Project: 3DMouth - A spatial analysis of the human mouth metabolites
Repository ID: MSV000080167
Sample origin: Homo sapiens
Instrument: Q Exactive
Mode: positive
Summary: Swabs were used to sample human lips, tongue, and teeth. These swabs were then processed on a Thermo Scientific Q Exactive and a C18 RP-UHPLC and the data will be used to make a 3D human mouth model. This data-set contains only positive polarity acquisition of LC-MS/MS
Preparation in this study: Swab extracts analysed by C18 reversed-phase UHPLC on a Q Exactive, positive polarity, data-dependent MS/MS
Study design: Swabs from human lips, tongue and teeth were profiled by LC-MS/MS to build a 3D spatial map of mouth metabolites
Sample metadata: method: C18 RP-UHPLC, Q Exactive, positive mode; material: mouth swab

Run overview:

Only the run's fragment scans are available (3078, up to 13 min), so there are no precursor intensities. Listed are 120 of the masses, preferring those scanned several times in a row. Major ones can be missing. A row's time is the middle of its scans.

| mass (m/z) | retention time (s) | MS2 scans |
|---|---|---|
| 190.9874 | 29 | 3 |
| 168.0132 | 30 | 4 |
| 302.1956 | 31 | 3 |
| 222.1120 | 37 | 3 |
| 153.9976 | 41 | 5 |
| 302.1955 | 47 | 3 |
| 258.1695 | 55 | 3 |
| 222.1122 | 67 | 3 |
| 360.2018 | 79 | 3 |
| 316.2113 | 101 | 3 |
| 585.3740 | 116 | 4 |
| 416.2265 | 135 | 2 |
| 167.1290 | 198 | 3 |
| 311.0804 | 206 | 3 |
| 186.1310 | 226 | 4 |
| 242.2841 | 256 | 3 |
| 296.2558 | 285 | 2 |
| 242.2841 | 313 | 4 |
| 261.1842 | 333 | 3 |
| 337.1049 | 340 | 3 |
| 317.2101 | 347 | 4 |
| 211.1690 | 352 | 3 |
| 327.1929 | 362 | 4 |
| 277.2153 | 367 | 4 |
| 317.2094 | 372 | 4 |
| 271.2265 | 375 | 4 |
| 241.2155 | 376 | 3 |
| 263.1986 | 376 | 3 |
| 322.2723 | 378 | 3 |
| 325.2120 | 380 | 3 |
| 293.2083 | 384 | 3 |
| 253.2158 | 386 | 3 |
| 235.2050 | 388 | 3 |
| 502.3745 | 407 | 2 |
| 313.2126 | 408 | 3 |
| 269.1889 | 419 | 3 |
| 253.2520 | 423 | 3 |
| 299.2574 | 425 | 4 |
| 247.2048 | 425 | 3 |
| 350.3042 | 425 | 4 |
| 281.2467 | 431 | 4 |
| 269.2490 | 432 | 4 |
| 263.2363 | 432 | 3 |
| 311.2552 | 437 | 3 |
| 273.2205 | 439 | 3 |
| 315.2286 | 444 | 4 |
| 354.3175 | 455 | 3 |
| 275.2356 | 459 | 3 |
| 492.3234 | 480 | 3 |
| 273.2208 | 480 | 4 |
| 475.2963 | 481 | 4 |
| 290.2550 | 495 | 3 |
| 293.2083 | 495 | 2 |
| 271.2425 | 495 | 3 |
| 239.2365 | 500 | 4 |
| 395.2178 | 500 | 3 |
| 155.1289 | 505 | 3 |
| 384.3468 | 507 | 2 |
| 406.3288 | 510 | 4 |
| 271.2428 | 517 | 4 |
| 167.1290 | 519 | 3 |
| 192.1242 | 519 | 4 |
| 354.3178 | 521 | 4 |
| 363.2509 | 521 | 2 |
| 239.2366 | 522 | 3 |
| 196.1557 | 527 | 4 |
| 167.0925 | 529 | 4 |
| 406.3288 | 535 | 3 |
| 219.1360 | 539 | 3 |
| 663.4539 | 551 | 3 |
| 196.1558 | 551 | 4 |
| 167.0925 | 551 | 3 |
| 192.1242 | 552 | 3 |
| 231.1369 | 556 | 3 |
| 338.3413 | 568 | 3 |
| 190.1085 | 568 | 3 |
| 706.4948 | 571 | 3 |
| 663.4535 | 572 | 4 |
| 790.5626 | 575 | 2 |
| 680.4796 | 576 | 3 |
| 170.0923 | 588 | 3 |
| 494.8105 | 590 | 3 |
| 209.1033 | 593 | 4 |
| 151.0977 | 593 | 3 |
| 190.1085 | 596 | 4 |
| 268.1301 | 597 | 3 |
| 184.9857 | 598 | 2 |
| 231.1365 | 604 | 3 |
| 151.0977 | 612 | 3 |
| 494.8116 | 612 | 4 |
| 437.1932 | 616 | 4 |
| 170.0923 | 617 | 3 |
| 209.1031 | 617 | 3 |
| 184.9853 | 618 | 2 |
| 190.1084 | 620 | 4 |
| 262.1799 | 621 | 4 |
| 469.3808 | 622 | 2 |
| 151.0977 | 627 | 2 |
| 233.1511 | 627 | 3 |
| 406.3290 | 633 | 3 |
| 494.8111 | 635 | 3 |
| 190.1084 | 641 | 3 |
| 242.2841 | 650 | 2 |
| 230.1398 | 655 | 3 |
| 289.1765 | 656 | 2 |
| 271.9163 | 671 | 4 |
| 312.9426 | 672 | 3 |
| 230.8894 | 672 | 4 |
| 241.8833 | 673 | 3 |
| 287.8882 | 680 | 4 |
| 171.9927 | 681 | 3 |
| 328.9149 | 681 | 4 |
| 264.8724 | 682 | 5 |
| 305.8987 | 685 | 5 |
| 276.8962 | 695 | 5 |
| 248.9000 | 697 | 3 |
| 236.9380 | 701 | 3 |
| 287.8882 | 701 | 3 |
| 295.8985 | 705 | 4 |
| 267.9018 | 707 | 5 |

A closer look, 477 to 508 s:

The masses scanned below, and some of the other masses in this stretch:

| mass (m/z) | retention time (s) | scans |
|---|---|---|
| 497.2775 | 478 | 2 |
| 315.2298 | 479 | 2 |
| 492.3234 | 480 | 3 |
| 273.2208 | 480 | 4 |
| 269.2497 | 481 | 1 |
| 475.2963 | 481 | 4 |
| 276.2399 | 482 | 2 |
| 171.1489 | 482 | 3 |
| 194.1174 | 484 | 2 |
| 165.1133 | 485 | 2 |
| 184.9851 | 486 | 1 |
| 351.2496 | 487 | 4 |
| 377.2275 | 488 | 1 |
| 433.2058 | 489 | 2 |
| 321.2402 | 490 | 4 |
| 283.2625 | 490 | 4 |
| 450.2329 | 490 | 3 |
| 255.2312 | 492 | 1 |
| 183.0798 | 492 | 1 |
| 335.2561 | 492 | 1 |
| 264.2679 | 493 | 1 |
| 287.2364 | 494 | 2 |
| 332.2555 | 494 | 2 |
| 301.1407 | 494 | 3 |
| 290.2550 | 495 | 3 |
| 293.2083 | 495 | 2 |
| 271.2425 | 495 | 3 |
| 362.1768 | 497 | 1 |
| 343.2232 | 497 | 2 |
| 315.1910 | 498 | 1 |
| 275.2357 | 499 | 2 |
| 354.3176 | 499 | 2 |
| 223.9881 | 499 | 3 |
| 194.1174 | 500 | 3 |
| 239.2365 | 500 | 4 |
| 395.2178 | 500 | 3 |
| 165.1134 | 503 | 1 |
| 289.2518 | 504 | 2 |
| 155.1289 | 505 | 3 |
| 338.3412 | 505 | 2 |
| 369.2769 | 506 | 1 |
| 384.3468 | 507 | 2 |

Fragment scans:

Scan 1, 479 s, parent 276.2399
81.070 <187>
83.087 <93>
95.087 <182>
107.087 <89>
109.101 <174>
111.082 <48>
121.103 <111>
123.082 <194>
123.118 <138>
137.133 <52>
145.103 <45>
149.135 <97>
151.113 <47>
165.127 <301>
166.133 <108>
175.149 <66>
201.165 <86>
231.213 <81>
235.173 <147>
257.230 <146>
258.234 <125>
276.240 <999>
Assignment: Fragments with one fitting formula: 109.101 C8H13+, 81.070 C6H9+. No confident formula. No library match.

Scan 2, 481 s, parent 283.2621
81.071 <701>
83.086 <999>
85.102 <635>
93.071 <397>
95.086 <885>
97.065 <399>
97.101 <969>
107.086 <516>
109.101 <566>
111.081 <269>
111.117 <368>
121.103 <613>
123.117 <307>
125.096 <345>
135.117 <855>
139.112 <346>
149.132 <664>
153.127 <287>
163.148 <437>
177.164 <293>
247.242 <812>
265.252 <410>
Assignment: Ion formula C18H35O2+; adduct and structure open. (p = 1.00).
Annotated peaks: 81.071 C6H9+; 83.086 C6H11+; 85.102 C6H13+; 93.071 C7H9+; 95.086 C7H11+; 97.065 C6H9O+; 97.101 C7H13+; 107.086 C8H11+; 109.101 C8H13+; 111.081 C7H11O+; 111.117 C8H15+; 123.117 C9H15+; 125.096 C8H13O+; 135.117 C10H15+; 139.112 C9H15O+; 149.132 C11H17+; 153.127 C10H17O+; 265.252 C18H33O+

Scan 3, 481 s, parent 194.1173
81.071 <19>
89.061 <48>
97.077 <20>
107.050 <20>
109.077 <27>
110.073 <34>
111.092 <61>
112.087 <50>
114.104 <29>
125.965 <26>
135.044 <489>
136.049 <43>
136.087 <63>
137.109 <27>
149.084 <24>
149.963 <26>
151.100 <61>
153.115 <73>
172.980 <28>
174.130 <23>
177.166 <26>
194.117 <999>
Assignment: Ion formula C11H16NO2+; adduct and structure open. (p = 0.99).
Annotated peaks: 107.050 C7H7O+; 135.044 C8H7O2+; 151.100 C9H13NO+•; 194.117 C11H16NO2+ (precursor)

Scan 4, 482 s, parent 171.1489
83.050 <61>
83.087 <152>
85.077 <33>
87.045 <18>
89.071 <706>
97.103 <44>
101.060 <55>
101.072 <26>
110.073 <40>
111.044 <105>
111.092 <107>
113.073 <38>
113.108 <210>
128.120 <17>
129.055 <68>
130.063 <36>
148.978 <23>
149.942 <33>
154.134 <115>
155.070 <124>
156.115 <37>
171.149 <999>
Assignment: Likely formula C9H18N2O ([M+H]+, ion C9H19N2O+). (p = 0.94).
Annotated peaks: 83.050 C5H7O+; 85.077 C4H9N2+; 89.071 C3H9N2O+; 111.092 C6H11N2+; 113.108 C6H13N2+; 171.149 C9H19N2O+ (precursor)

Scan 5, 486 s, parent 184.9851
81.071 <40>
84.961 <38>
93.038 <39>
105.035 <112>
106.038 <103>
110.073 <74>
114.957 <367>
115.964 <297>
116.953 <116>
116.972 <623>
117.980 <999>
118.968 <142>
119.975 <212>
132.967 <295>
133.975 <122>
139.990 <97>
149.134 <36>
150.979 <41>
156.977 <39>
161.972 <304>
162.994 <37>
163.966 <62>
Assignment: Reads as inorganic or metal-containing ion. (p = 0.80)

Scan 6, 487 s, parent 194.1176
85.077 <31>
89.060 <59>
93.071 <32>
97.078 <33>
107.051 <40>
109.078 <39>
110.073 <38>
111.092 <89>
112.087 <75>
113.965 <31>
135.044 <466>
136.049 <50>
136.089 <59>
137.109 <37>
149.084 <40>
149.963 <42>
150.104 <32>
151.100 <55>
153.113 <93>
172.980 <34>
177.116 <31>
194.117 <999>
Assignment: Ion formula C11H16NO2+; adduct and structure open. (p = 0.99).
Annotated peaks: 93.071 C7H9+; 135.044 C8H7O2+; 136.089 C9H12O+•; 151.100 C9H13NO+•; 194.117 C11H16NO2+ (precursor)

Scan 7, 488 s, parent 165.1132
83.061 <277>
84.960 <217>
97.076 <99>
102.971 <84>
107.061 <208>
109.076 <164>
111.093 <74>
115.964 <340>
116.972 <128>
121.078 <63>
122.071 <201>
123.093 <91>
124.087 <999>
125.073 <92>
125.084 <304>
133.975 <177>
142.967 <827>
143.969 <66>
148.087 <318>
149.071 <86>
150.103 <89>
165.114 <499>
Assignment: Ion formula probably C8H13N4+. (p = 0.85).
Annotated peaks: 83.061 C4H7N2+; 97.076 C5H9N2+; 107.061 C6H7N2+; 109.076 C6H9N2+; 122.071 C6H8N3+; 124.087 C6H10N3+; 125.084 C5H9N4+; 148.087 C8H10N3+; 165.114 C8H13N4+ (precursor)

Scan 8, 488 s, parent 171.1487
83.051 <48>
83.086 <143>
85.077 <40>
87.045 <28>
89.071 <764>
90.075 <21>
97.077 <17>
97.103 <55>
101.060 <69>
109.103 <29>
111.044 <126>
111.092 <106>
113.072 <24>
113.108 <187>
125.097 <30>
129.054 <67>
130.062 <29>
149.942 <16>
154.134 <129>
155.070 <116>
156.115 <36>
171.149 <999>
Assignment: Likely formula C9H18N2O ([M+H]+, ion C9H19N2O+). (p = 0.91).
Annotated peaks: 83.051 C5H7O+; 83.086 C6H11+; 85.077 C4H9N2+; 89.071 C3H9N2O+; 111.092 C6H11N2+; 113.108 C6H13N2+; 171.149 C9H19N2O+ (precursor)

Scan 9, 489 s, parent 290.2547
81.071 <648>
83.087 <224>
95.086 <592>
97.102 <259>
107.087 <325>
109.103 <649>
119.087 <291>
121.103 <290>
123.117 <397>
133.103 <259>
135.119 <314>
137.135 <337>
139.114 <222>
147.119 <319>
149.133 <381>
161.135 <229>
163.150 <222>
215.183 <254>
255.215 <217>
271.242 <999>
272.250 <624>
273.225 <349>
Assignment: Fragments with one fitting formula: 81.071 C6H9+. No confident formula. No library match.

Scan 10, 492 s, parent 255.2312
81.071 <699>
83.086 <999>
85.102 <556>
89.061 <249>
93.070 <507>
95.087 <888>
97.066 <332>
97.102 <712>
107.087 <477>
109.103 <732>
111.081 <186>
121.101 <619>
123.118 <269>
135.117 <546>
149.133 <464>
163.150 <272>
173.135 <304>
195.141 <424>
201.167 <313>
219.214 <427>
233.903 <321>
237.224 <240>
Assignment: Ion formula C16H31O2+; adduct and structure open. This scan alone may not settle the call.

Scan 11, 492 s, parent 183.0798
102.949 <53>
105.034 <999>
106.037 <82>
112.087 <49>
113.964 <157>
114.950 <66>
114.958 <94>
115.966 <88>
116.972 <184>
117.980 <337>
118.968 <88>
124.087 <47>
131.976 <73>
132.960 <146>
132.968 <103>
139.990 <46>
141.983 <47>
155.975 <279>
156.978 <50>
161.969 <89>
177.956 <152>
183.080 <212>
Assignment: [M+H]+ of C13H10O, probably Benzophenone, O=C(c1ccccc1)c1ccccc1. Much of the strong signal is not assigned to this ion.

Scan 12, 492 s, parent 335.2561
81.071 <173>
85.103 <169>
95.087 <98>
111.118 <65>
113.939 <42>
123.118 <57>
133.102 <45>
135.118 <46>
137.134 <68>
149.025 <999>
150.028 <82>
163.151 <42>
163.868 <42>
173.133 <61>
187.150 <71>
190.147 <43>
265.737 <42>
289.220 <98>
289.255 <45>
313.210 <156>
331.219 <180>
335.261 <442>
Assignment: Fragments with one fitting formula: 137.134 C10H17+, 123.118 C9H15+, 81.071 C6H9+. No confident formula. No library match.

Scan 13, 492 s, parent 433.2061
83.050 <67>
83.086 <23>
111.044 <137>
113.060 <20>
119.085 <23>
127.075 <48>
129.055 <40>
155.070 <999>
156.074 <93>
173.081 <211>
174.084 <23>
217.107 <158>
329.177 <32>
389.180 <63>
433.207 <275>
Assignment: Tentatively 1,4,7,14,17,20-hexaoxacyclohexacosane-8,13,21,26-tetrone, O=C1CCCCC(=O)OCCOCCOC(=O)CCCCC(=O)OCCOCCO1 (C20H32O10, [M+H]+). (p = 0.67). Class: Carboxylic acids and derivatives.
Annotated peaks: 83.050 C5H7O+; 111.044 C6H7O2+; 127.075 C7H11O2+; 155.070 C8H11O3+; 173.081 C8H13O4+; 433.207 C20H33O10+ (precursor)
Chance of each structure for C20H32O10 [M+H]+: 1,4,7,14,17,20-hexaoxacyclohexacosane-8,13,21,26-tetrone, O=C1CCCCC(=O)OCCOCCOC(=O)CCCCC(=O)OCCOCCO1, p=0.67; not listed, p=0.33

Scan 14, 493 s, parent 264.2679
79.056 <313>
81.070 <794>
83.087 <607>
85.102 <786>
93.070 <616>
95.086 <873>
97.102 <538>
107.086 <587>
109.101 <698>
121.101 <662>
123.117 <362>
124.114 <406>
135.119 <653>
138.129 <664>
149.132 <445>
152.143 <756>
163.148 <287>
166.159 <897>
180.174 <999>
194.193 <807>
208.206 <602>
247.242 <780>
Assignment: Losses from the precursor: NH3 to 247.242, C4H8 to 208.206. Fragments with one fitting formula: 166.159 C11H20N+, 163.148 C12H19+, 152.143 C10H18N+, 149.132 C11H17+, 123.117 C9H15+, 121.101 C9H13+, 109.101 C8H13+, 107.086 C8H11+, 97.102 C7H13+, 95.086 C7H11+, 93.070 C7H9+, 85.102 C6H13+, 81.070 C6H9+. No confident formula. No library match.

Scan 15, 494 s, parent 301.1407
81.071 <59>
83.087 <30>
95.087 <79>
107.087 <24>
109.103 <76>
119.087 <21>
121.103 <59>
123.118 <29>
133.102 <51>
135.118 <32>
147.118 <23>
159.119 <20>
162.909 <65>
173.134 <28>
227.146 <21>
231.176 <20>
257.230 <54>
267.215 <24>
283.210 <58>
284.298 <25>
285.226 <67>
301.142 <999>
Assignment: Ion formula probably C16H22NaO4+. This ion alone may not settle the call.

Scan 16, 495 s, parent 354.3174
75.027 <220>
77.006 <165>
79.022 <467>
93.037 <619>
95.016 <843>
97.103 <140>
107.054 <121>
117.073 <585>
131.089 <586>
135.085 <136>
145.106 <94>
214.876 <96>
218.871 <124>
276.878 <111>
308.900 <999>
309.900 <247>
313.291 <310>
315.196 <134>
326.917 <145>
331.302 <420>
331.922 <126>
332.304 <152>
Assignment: No confident formula. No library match.

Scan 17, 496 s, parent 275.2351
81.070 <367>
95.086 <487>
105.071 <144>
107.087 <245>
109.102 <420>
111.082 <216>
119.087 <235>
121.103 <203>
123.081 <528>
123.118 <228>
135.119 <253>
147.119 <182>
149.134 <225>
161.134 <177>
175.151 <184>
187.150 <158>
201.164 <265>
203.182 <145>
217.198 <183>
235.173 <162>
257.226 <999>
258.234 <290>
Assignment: Losses from the precursor: H2O to 257.226. Fragments with one fitting formula: 111.082 C7H11O+, 109.102 C8H13+, 95.086 C7H11+, 81.070 C6H9+. No confident formula. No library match.

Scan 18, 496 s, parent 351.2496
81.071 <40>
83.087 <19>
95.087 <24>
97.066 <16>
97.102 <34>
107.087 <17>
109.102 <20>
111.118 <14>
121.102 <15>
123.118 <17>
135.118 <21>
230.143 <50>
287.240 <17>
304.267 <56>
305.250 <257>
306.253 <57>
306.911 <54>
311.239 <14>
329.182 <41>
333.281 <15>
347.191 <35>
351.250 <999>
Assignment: Fragments with one fitting formula: 135.118 C10H15+, 121.102 C9H13+, 109.102 C8H13+, 107.087 C8H11+, 97.102 C7H13+, 95.087 C7H11+, 83.087 C6H11+. No confident formula. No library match.

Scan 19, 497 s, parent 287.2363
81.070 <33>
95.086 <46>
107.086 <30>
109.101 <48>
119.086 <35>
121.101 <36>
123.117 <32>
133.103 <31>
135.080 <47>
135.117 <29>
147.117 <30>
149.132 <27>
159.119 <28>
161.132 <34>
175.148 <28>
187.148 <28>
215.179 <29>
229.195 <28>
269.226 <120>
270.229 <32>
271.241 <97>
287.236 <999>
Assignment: Ion formula C20H31O+; adduct and structure open. (p = 1.00).
Annotated peaks: 81.070 C6H9+; 95.086 C7H11+; 107.086 C8H11+; 109.101 C8H13+; 119.086 C9H11+; 121.101 C9H13+; 123.117 C9H15+; 135.080 C9H11O+; 135.117 C10H15+; 147.117 C11H15+; 149.132 C11H17+; 161.132 C12H17+; 175.148 C13H19+; 187.148 C14H19+; 287.236 C20H31O+ (precursor)

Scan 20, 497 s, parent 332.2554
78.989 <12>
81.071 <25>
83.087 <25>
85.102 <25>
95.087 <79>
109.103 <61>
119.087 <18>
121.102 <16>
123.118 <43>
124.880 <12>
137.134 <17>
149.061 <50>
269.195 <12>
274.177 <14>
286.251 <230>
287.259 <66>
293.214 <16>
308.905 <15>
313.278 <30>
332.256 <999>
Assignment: Ion formula C19H35NNaO2+; adduct and structure open. This ion alone may not settle the call. (p = 0.97).
Annotated peaks: 81.071 C6H9+; 83.087 C6H11+; 85.102 C6H13+; 121.102 C9H13+; 123.118 C9H15+; 137.134 C10H17+; 286.251 C18H33NNa+; 332.256 C19H35NNaO2+ (precursor)

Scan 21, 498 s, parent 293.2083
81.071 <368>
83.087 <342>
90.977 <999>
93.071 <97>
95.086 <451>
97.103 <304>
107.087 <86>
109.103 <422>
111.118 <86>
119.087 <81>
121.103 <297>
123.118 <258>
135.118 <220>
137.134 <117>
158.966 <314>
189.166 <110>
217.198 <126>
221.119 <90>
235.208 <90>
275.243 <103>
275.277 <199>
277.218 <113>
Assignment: Fragments with one fitting formula: 137.134 C10H17+, 111.118 C8H15+, 95.086 C7H11+, 93.071 C7H9+. No confident formula. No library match.

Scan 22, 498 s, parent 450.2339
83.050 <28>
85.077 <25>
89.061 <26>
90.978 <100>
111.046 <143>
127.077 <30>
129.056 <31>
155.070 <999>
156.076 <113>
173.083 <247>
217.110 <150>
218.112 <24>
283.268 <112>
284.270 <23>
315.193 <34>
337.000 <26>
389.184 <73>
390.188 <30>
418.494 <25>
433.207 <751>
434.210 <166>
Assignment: Tentatively Lactone G (AA-DEG), O=C1CCCCC(=O)OCCOCCO1 (C10H16O5, [2M+NH4]+). This ion alone may not settle the call. (p = 0.53).
Annotated peaks: 111.046 C6H7O2+; 155.070 C8H11O3+; 217.110 C13H15NO2+•; 389.184 C18H29O9+; 433.207 C20H33O10+

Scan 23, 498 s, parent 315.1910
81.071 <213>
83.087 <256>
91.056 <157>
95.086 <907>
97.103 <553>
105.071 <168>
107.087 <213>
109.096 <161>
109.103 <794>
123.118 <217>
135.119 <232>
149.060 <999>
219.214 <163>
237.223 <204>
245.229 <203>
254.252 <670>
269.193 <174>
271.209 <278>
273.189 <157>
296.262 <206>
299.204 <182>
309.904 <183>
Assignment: Fragments with one fitting formula: 123.118 C9H15+, 107.087 C8H11+, 105.071 C8H9+, 95.086 C7H11+, 83.087 C6H11+, 81.071 C6H9+. No confident formula. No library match.

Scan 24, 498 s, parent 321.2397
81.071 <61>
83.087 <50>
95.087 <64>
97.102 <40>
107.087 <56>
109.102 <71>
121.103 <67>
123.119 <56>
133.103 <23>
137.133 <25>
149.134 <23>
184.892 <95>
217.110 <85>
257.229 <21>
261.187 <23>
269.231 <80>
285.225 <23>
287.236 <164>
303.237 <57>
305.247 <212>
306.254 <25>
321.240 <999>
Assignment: Ion formula probably C18H34NaO3+. This scan alone may not settle the call.

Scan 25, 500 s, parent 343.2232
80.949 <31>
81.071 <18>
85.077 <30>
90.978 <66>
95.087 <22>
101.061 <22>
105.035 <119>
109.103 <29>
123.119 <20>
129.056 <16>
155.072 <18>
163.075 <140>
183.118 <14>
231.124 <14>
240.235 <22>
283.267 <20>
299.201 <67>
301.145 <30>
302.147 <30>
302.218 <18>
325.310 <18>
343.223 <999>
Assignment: Fragments with one fitting formula: 129.056 C6H9O3+, 101.061 C5H9O2+, 95.087 C7H11+, 85.077 C4H9N2+, 81.071 C6H9+. No confident formula. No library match.

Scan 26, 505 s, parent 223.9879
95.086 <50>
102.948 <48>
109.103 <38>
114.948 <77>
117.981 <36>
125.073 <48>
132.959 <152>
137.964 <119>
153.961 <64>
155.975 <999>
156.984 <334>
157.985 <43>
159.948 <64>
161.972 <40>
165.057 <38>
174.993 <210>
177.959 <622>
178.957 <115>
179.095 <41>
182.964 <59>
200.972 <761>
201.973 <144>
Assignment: Reads as inorganic or metal-containing ion. (p = 0.80)

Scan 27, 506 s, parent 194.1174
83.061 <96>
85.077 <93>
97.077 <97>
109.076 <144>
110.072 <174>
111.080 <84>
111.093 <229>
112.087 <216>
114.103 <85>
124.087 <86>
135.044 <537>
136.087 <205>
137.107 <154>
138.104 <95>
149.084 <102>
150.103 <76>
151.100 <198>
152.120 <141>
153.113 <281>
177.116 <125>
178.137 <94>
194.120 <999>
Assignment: Losses from the precursor: C3H9N to 135.044. Fragments with one fitting formula: 153.113 C7H13N4+, 150.103 C8H12N3+, 137.107 C8H13N2+, 136.087 C7H10N3+, 124.087 C6H10N3+, 114.103 C5H12N3+. No confident formula. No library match.

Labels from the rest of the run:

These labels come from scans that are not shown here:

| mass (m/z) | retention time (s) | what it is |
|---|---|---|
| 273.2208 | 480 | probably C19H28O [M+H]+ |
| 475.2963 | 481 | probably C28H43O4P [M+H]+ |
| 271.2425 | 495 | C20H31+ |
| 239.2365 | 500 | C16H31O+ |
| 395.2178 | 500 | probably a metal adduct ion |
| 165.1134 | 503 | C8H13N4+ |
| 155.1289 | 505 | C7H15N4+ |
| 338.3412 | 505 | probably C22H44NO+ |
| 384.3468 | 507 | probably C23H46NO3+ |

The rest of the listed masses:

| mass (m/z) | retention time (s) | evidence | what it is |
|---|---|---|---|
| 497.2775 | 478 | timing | probably [M+Na]+ of the molecule that gives 475.2963 (C28H43O4P) |
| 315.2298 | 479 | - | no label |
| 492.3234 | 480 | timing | probably [M+NH4]+ of the molecule that gives 475.2963 (C28H43O4P) |
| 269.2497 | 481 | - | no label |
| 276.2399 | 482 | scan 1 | no label |
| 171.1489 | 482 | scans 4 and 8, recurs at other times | probably C9H18N2O [M+H]+ (perhaps background, or a peak's tail) |
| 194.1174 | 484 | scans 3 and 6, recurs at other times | C11H16NO2+ (perhaps background, or a peak's tail) |
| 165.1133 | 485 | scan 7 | tentatively C8H13N4+ |
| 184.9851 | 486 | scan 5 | probably an inorganic or metal-containing ion |
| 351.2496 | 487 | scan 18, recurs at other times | no label (perhaps background, or a peak's tail) |
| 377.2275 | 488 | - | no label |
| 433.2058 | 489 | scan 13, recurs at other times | tentatively 1,4,7,14,17,20-hexaoxacyclohexacosane-8,13,21,26-tetrone, C20H32O10 [M+H]+, usually a lab contaminant (perhaps background, or a peak's tail) |
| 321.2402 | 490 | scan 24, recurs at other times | tentatively C18H34NaO3+ (perhaps background, or a peak's tail) |
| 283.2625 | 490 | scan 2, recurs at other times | C18H35O2+ (perhaps background, or a peak's tail) |
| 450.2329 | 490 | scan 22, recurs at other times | tentatively Lactone G (AA-DEG), C10H16O5 [2M+NH4]+, usually a lab contaminant (perhaps background, or a peak's tail) |
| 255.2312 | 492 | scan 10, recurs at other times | probably C16H31O2+ (perhaps background, or a peak's tail) |
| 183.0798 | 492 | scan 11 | likely Benzophenone, C13H10O [M+H]+ (the spectrum may be mixed), usually a lab contaminant |
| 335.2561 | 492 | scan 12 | no label |
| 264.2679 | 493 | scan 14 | no label |
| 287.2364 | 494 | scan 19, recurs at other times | C20H31O+ (perhaps background, or a peak's tail) |
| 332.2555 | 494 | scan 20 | probably C19H35NNaO2+ |
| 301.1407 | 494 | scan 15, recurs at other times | tentatively C16H22NaO4+ (perhaps background, or a peak's tail) |
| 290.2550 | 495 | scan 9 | no label |
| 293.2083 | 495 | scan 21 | no label |
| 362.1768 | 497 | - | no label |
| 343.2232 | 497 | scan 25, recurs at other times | no label (perhaps background, or a peak's tail) |
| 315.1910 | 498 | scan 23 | no label |
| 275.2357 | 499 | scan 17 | no label |
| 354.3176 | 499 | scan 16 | no label |
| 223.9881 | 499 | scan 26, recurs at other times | probably an inorganic or metal-containing ion (perhaps background, or a peak's tail) |
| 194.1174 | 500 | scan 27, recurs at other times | no label (perhaps background, or a peak's tail) |
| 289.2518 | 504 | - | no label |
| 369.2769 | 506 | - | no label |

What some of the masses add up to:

- At 481 s, 3 masses probably come from one molecule, C28H43O4P: 475.2963 [M+H]+, 497.2775 [M+Na]+ and 492.3234 [M+NH4]+.